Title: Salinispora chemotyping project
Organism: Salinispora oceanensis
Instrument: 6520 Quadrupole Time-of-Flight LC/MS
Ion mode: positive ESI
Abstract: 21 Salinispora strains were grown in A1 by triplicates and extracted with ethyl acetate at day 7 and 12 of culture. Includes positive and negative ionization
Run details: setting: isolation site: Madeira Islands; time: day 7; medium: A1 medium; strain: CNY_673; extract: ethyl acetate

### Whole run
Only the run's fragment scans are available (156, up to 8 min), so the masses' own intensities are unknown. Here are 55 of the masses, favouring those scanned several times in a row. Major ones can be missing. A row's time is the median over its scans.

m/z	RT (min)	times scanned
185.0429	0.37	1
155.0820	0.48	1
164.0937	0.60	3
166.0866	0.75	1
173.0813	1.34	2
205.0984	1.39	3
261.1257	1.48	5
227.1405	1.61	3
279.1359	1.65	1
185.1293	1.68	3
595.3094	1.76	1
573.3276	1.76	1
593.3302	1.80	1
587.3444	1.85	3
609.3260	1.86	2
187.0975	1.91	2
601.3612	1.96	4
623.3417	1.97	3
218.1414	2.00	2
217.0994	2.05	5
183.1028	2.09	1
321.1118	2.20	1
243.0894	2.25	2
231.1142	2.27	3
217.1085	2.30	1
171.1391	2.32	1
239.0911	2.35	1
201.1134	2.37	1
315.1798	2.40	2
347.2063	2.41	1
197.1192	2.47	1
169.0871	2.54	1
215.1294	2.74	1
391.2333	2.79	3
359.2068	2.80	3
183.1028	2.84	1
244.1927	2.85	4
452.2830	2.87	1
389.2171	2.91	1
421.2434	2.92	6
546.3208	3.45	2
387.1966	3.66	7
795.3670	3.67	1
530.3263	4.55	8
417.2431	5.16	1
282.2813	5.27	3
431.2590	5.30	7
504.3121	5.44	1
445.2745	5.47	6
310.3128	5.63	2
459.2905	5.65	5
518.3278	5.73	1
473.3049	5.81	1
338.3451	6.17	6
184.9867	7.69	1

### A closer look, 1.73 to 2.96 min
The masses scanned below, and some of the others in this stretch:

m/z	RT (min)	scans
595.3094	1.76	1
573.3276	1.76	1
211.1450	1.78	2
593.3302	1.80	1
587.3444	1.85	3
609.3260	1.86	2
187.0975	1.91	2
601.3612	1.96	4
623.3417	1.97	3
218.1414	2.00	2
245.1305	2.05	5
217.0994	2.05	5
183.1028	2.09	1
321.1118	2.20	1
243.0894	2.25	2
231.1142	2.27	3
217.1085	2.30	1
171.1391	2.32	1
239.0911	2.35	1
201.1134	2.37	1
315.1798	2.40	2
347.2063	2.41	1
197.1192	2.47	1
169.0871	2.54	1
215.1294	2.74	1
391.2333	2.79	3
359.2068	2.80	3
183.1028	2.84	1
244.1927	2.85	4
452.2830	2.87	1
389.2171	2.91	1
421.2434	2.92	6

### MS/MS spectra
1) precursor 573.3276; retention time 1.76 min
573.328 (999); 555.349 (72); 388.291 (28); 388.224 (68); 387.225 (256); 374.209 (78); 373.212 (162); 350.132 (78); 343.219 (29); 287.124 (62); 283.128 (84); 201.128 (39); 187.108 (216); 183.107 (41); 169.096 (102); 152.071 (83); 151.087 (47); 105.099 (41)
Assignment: By mass alone: 152.071 C8H10NO2+. No confident formula. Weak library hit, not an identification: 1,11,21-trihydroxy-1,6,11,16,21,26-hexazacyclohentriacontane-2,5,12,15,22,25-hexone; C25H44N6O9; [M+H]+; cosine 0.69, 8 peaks.

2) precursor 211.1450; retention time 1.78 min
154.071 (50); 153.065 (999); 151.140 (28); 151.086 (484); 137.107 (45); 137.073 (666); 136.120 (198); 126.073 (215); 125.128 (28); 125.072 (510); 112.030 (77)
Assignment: C11H19N2O2+; most likely C11H18N2O2 as [M+H]+. No structure assigned.

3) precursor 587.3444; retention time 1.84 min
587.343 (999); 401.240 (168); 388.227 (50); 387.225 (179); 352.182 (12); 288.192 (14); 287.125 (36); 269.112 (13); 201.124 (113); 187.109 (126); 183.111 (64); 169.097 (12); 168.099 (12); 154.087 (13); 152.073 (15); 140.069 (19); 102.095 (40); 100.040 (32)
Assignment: Fragments: 387.225 C17H31N4O6+, 201.124 C9H17N2O3+, 187.109 C8H15N2O3+, 169.097 C8H13N2O2+, 100.040 C4H6NO2+. Formula C26H46N6O9, ion [M+H]+. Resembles desmethylenylnocardamine (O=C1CCC(=O)N(O)CCCCCNC(=O)CCC(=O)N(O)CCCCNC(=O)CCC(=O)N(O)CCCCCN1) but not peak for peak; possibly an isomer.

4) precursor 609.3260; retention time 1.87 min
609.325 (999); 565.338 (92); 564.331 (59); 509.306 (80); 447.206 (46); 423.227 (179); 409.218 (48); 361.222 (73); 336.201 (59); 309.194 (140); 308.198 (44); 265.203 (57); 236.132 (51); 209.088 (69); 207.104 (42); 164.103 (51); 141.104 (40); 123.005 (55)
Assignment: Elutes with scan 3, and the two masses fit one molecule, C26H46N6O9, as [M+H]+ there and [M+Na]+ here. Likely desmethylenylnocardamine, O=C1CCC(=O)N(O)CCCCCNC(=O)CCC(=O)N(O)CCCCNC(=O)CCC(=O)N(O)CCCCCN1 (C26H46N6O9, [M+Na]+). Likely class: Macrolactams. This scan alone may not settle the call.
Ranked candidates for C26H46N6O9 [M+Na]+:
  desmethylenylnocardamine, O=C1CCC(=O)N(O)CCCCCNC(=O)CCC(=O)N(O)CCCCNC(=O)CCC(=O)N(O)CCCCCN1, p=87%
  none of these, p=13%

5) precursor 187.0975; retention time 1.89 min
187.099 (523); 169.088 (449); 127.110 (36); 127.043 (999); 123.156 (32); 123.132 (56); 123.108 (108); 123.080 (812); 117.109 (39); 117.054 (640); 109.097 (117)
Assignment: Neutral losses: CH2O2 + H2O to 123.080. No confident formula. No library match.

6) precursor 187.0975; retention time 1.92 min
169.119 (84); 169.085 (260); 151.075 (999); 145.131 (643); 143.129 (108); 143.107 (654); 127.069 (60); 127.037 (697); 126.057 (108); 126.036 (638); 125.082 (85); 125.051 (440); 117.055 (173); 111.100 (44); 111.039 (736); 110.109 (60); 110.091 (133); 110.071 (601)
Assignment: Neutral losses: H2O to 169.085, 2 H2O to 151.075, CO2 to 143.107. Best ion formula, uncertain: C9H15O4+. Much of the strong signal is not assigned to this ion.

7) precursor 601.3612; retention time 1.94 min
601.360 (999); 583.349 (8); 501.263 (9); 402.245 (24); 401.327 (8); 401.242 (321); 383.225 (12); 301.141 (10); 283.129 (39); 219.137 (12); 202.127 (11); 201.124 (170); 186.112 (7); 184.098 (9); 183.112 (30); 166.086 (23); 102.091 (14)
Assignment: Putatively deferrioxamine E (C27H48N6O9, [M+H]+): O=C1CCC(=O)N(O)CCCCCNC(=O)CCC(=O)N(O)CCCCCNC(=O)CCC(=O)N(O)CCCCCN1

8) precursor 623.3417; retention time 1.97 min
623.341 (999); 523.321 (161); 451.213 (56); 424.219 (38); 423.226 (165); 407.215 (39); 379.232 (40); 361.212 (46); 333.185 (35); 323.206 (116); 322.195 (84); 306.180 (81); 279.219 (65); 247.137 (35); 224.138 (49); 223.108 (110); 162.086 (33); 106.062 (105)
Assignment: Appears at about the same time as scan 7, and together they fit one molecule, C27H48N6O9, as [M+H]+ there and [M+Na]+ here. Fragments: 361.212 C20H29N2O4+, 106.062 C5H9NNa+. Likely deferrioxamine E, O=C1CCC(O)=NCCCCCN(O)C(=O)CCC(O)=NCCCCCN(O)C(=O)CCC(O)=NCCCCCN1O (C27H48N6O9, [M+Na]+).
Ranked candidates for C27H48N6O9 [M+Na]+:
  deferrioxamine E, O=C1CCC(O)=NCCCCCN(O)C(=O)CCC(O)=NCCCCCN(O)C(=O)CCC(O)=NCCCCCN1O, p=81%
  none of these, p=19%

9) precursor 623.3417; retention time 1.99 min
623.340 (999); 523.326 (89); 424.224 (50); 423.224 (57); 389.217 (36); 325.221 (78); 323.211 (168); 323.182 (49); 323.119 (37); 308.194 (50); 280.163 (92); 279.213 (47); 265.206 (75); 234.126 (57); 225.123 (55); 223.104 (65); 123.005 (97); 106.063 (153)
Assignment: Elutes with scan 7, and together they fit one molecule, C27H48N6O9, as [M+H]+ there and [M+Na]+ here. Tentatively deferrioxamine E, O=C1CCC(O)=NCCCCCN(O)C(=O)CCC(O)=NCCCCCN(O)C(=O)CCC(O)=NCCCCCN1O (C27H48N6O9, [M+Na]+).
Ranked candidates for C27H48N6O9 [M+Na]+:
  deferrioxamine E, O=C1CCC(O)=NCCCCCN(O)C(=O)CCC(O)=NCCCCCN(O)C(=O)CCC(O)=NCCCCCN1O, p=58%
  none of these, p=42%

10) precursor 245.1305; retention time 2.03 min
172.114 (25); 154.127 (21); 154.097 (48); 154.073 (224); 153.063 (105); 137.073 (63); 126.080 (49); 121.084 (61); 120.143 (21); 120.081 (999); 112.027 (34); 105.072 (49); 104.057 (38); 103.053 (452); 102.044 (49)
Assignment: Likely cyclo(L-Phe-D-Pro), O=C1NC(Cc2ccccc2)C(=O)N2CCCC12 or a close isomer (C14H16N2O2, [M+H]+).

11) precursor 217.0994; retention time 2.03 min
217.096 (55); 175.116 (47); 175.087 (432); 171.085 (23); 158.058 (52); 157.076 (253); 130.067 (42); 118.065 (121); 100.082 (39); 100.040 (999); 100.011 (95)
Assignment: Neutral losses: C2H2O to 175.087. Likely N-Acetyl-beta-oxotryptamine, CC(=O)NCC(=O)c1c[nH]c2ccccc12 (C12H12N2O2, [M+H]+).
Ranked candidates for C12H12N2O2 [M+H]+:
  N-Acetyl-beta-oxotryptamine, CC(=O)NCC(=O)c1c[nH]c2ccccc12, p=72%
  none of these, p=28%

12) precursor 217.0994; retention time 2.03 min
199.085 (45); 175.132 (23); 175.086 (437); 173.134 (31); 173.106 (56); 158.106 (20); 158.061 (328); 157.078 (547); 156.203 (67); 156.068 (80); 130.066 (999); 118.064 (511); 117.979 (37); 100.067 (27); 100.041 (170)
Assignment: Neutral losses: C2H4O2 to 157.078. Composition C12H13N2O2+; not identified further. This scan alone may not settle the call.

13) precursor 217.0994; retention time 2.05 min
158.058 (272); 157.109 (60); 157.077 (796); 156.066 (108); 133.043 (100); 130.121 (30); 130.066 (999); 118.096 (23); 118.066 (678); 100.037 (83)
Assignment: Neutral losses: C2H4O2 to 157.077. Tentatively N-Acetyl-beta-oxotryptamine, CC(=O)NCC(=O)c1c[nH]c2ccccc12 (C12H12N2O2, [M+H]+). This scan alone may not settle the call.
Ranked candidates for C12H12N2O2 [M+H]+:
  N-Acetyl-beta-oxotryptamine, CC(=O)NCC(=O)c1c[nH]c2ccccc12, p=69%
  none of these, p=31%

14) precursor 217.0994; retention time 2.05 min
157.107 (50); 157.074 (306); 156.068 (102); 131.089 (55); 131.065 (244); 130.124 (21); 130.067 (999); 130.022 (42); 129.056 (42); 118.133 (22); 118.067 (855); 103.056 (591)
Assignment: Composition C12H13N2O2+; not identified further. This scan alone may not settle the call. Much of the strong signal is not assigned to this ion.

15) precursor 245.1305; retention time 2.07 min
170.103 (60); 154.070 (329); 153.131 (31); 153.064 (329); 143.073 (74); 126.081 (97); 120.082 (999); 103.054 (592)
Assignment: Composition C14H17N2O2+; not identified further. This scan alone may not settle the call.

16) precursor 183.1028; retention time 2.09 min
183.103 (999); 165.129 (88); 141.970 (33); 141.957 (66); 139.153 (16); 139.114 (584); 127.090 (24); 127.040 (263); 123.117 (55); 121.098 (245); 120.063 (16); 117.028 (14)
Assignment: Neutral losses: C4H8 to 127.040. C10H15O3+; most likely C10H14O3 as [M+H]+. No structure assigned.

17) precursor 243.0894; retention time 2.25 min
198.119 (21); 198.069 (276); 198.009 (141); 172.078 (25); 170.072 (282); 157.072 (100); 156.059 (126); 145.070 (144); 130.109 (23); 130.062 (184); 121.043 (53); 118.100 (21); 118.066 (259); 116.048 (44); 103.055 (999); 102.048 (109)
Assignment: Composition C12H11N4O2+; not identified further. This scan alone may not settle the call.

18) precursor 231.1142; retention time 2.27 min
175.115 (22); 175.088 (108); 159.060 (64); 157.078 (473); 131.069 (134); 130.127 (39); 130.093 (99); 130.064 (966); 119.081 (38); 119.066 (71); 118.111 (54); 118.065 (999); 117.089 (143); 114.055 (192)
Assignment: C13H15N2O2+; most likely C13H14N2O2 as [M+H]+. No structure assigned. This scan alone may not settle the call.

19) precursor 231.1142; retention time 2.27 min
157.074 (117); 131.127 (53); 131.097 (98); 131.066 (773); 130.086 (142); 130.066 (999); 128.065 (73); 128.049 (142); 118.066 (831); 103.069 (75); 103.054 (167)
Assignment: Peaks explained: 128.049 C9H6N+, 118.066 C8H8N+, 103.054 C8H7+. C13H15N2O2+; most likely C13H14N2O2 as [M+H]+. No structure assigned.

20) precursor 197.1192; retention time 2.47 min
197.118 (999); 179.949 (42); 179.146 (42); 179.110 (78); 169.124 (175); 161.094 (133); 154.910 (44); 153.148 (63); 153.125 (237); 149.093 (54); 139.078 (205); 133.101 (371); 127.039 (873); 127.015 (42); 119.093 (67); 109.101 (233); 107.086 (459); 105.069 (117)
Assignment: Neutral losses: CO to 169.124. By mass alone: 109.101 C8H13+, 107.086 C8H11+. Tentative formulas, best first: C11H17O3+ 0.70. If right, neutral C11H16O3, [M+H]+. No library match.

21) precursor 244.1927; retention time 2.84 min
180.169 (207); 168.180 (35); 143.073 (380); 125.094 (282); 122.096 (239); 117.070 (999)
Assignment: C13H26NO3+; most likely C13H25NO3 as [M+H]+. No structure assigned. This scan alone may not settle the call.
Ranked candidates for C13H25NO3 [M+H]+:
  13-amino-13-oxotridecanoic acid, NC(=O)CCCCCCCCCCCC(=O)O (in silico), p=16%
  12-(methylamino)-12-oxododecanoic acid, CNC(=O)CCCCCCCCCCC(=O)O, p=3%
  none of these, p=81%

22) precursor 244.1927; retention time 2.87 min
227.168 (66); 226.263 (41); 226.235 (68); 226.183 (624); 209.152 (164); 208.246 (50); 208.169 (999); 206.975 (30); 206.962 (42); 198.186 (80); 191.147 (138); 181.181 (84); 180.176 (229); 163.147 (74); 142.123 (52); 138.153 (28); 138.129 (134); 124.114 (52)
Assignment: Neutral losses: 2 H2O to 208.169, CH2O2 + H2O to 180.176. C13H26NO3+; most likely C13H25NO3 as [M+H]+. No structure assigned.

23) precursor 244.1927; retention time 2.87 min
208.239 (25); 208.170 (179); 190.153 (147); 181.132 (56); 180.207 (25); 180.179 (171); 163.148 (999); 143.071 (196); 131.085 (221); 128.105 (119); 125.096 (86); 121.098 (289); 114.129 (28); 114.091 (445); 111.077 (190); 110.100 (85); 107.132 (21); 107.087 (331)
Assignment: Neutral losses: 2 H2O to 208.170. Fragment formulas: 163.148 C12H19+, 114.091 C6H12NO+. Best ion formula, uncertain: C13H26NO3+.

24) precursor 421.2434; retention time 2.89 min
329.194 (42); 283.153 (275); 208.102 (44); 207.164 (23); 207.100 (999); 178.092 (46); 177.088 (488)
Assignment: Likely COCOCN(COC)c1nc(N(COC)COC)nc(N(COC)COC)n1 (C16H32N6O7, [M+H]+).
Ranked candidates for C16H32N6O7 [M+H]+:
  COCOCN(COC)c1nc(N(COC)COC)nc(N(COC)COC)n1, p=75%
  none of these, p=25%

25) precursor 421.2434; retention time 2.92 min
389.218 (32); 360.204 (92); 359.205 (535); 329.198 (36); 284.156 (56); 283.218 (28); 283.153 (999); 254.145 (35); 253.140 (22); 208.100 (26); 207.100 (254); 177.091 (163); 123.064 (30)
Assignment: Likely COCOCN(COC)c1nc(N(COC)COC)nc(N(COC)COC)n1 (C16H32N6O7, [M+H]+). Likely class: Organonitrogen compounds.
Ranked candidates for C16H32N6O7 [M+H]+:
  COCOCN(COC)c1nc(N(COC)COC)nc(N(COC)COC)n1, p=74%
  none of these, p=26%

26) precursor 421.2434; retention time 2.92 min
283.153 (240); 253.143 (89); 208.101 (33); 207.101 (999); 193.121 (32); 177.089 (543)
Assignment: Likely COCOCN(COC)c1nc(N(COC)COC)nc(N(COC)COC)n1 (C16H32N6O7, [M+H]+).
Ranked candidates for C16H32N6O7 [M+H]+:
  COCOCN(COC)c1nc(N(COC)COC)nc(N(COC)COC)n1, p=75%
  none of these, p=25%

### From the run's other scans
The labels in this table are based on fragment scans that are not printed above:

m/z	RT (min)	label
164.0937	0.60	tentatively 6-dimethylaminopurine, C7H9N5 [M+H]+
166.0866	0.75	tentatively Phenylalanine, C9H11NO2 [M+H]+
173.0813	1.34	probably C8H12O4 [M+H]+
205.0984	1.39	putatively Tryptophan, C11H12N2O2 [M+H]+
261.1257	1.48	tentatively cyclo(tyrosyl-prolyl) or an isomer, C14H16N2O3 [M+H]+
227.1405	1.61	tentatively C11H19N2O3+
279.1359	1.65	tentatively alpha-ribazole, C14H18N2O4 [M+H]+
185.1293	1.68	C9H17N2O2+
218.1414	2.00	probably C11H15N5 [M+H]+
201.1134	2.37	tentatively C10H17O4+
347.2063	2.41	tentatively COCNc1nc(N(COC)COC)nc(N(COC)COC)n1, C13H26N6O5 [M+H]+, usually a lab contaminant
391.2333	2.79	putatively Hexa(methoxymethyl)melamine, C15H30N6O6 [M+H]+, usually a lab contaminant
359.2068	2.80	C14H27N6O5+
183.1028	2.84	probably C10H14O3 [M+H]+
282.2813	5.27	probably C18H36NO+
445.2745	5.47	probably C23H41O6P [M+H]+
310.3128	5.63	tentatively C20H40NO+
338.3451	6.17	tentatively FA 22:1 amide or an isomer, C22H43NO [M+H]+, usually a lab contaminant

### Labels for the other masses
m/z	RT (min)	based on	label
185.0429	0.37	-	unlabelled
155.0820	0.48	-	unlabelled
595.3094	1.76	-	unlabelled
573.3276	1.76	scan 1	unlabelled
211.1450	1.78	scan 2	probably C11H18N2O2 [M+H]+
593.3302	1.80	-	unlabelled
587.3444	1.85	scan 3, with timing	probably [M+H]+ of the molecule that gives 609.3260 (likely desmethylenylnocardamine)
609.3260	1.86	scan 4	likely desmethylenylnocardamine, C26H46N6O9 [M+Na]+
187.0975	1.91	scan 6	tentatively C9H15O4+ (the spectrum may be mixed)
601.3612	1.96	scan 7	putatively deferrioxamine E, C27H48N6O9 [M+H]+
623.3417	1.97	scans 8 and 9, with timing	probably [M+Na]+ of the molecule that gives 601.3612 (putatively deferrioxamine E)
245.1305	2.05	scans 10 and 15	likely cyclo(L-Phe-D-Pro) or an isomer, C14H16N2O2 [M+H]+
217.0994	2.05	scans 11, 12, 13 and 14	likely N-Acetyl-beta-oxotryptamine, C12H12N2O2 [M+H]+
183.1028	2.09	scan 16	probably C10H14O3 [M+H]+
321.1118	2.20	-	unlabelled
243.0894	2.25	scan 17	probably C12H11N4O2+
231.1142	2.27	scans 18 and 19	probably C13H14N2O2 [M+H]+
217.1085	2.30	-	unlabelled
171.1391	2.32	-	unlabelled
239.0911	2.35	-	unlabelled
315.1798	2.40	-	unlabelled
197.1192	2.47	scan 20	unlabelled
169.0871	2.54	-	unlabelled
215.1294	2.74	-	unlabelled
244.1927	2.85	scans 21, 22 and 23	probably C13H25NO3 [M+H]+
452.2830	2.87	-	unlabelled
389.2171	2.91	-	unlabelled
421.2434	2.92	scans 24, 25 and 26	likely COCOCN(COC)c1nc(N(COC)COC)nc(N(COC)COC)n1, C16H32N6O7 [M+H]+, usually a lab contaminant
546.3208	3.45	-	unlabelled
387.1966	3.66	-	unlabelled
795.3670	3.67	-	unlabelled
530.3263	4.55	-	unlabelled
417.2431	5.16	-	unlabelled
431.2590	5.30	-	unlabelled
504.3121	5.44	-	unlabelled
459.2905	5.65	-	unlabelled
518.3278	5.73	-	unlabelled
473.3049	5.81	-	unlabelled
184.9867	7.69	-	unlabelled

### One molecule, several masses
- At 1.86 min, 2 masses probably come from one molecule, likely desmethylenylnocardamine (C26H46N6O9): 609.3260 [M+Na]+ and 587.3444 [M+H]+.
- At 1.96 min, 2 masses probably come from one molecule, putatively deferrioxamine E (C27H48N6O9): 601.3612 [M+H]+ and 623.3417 [M+Na]+.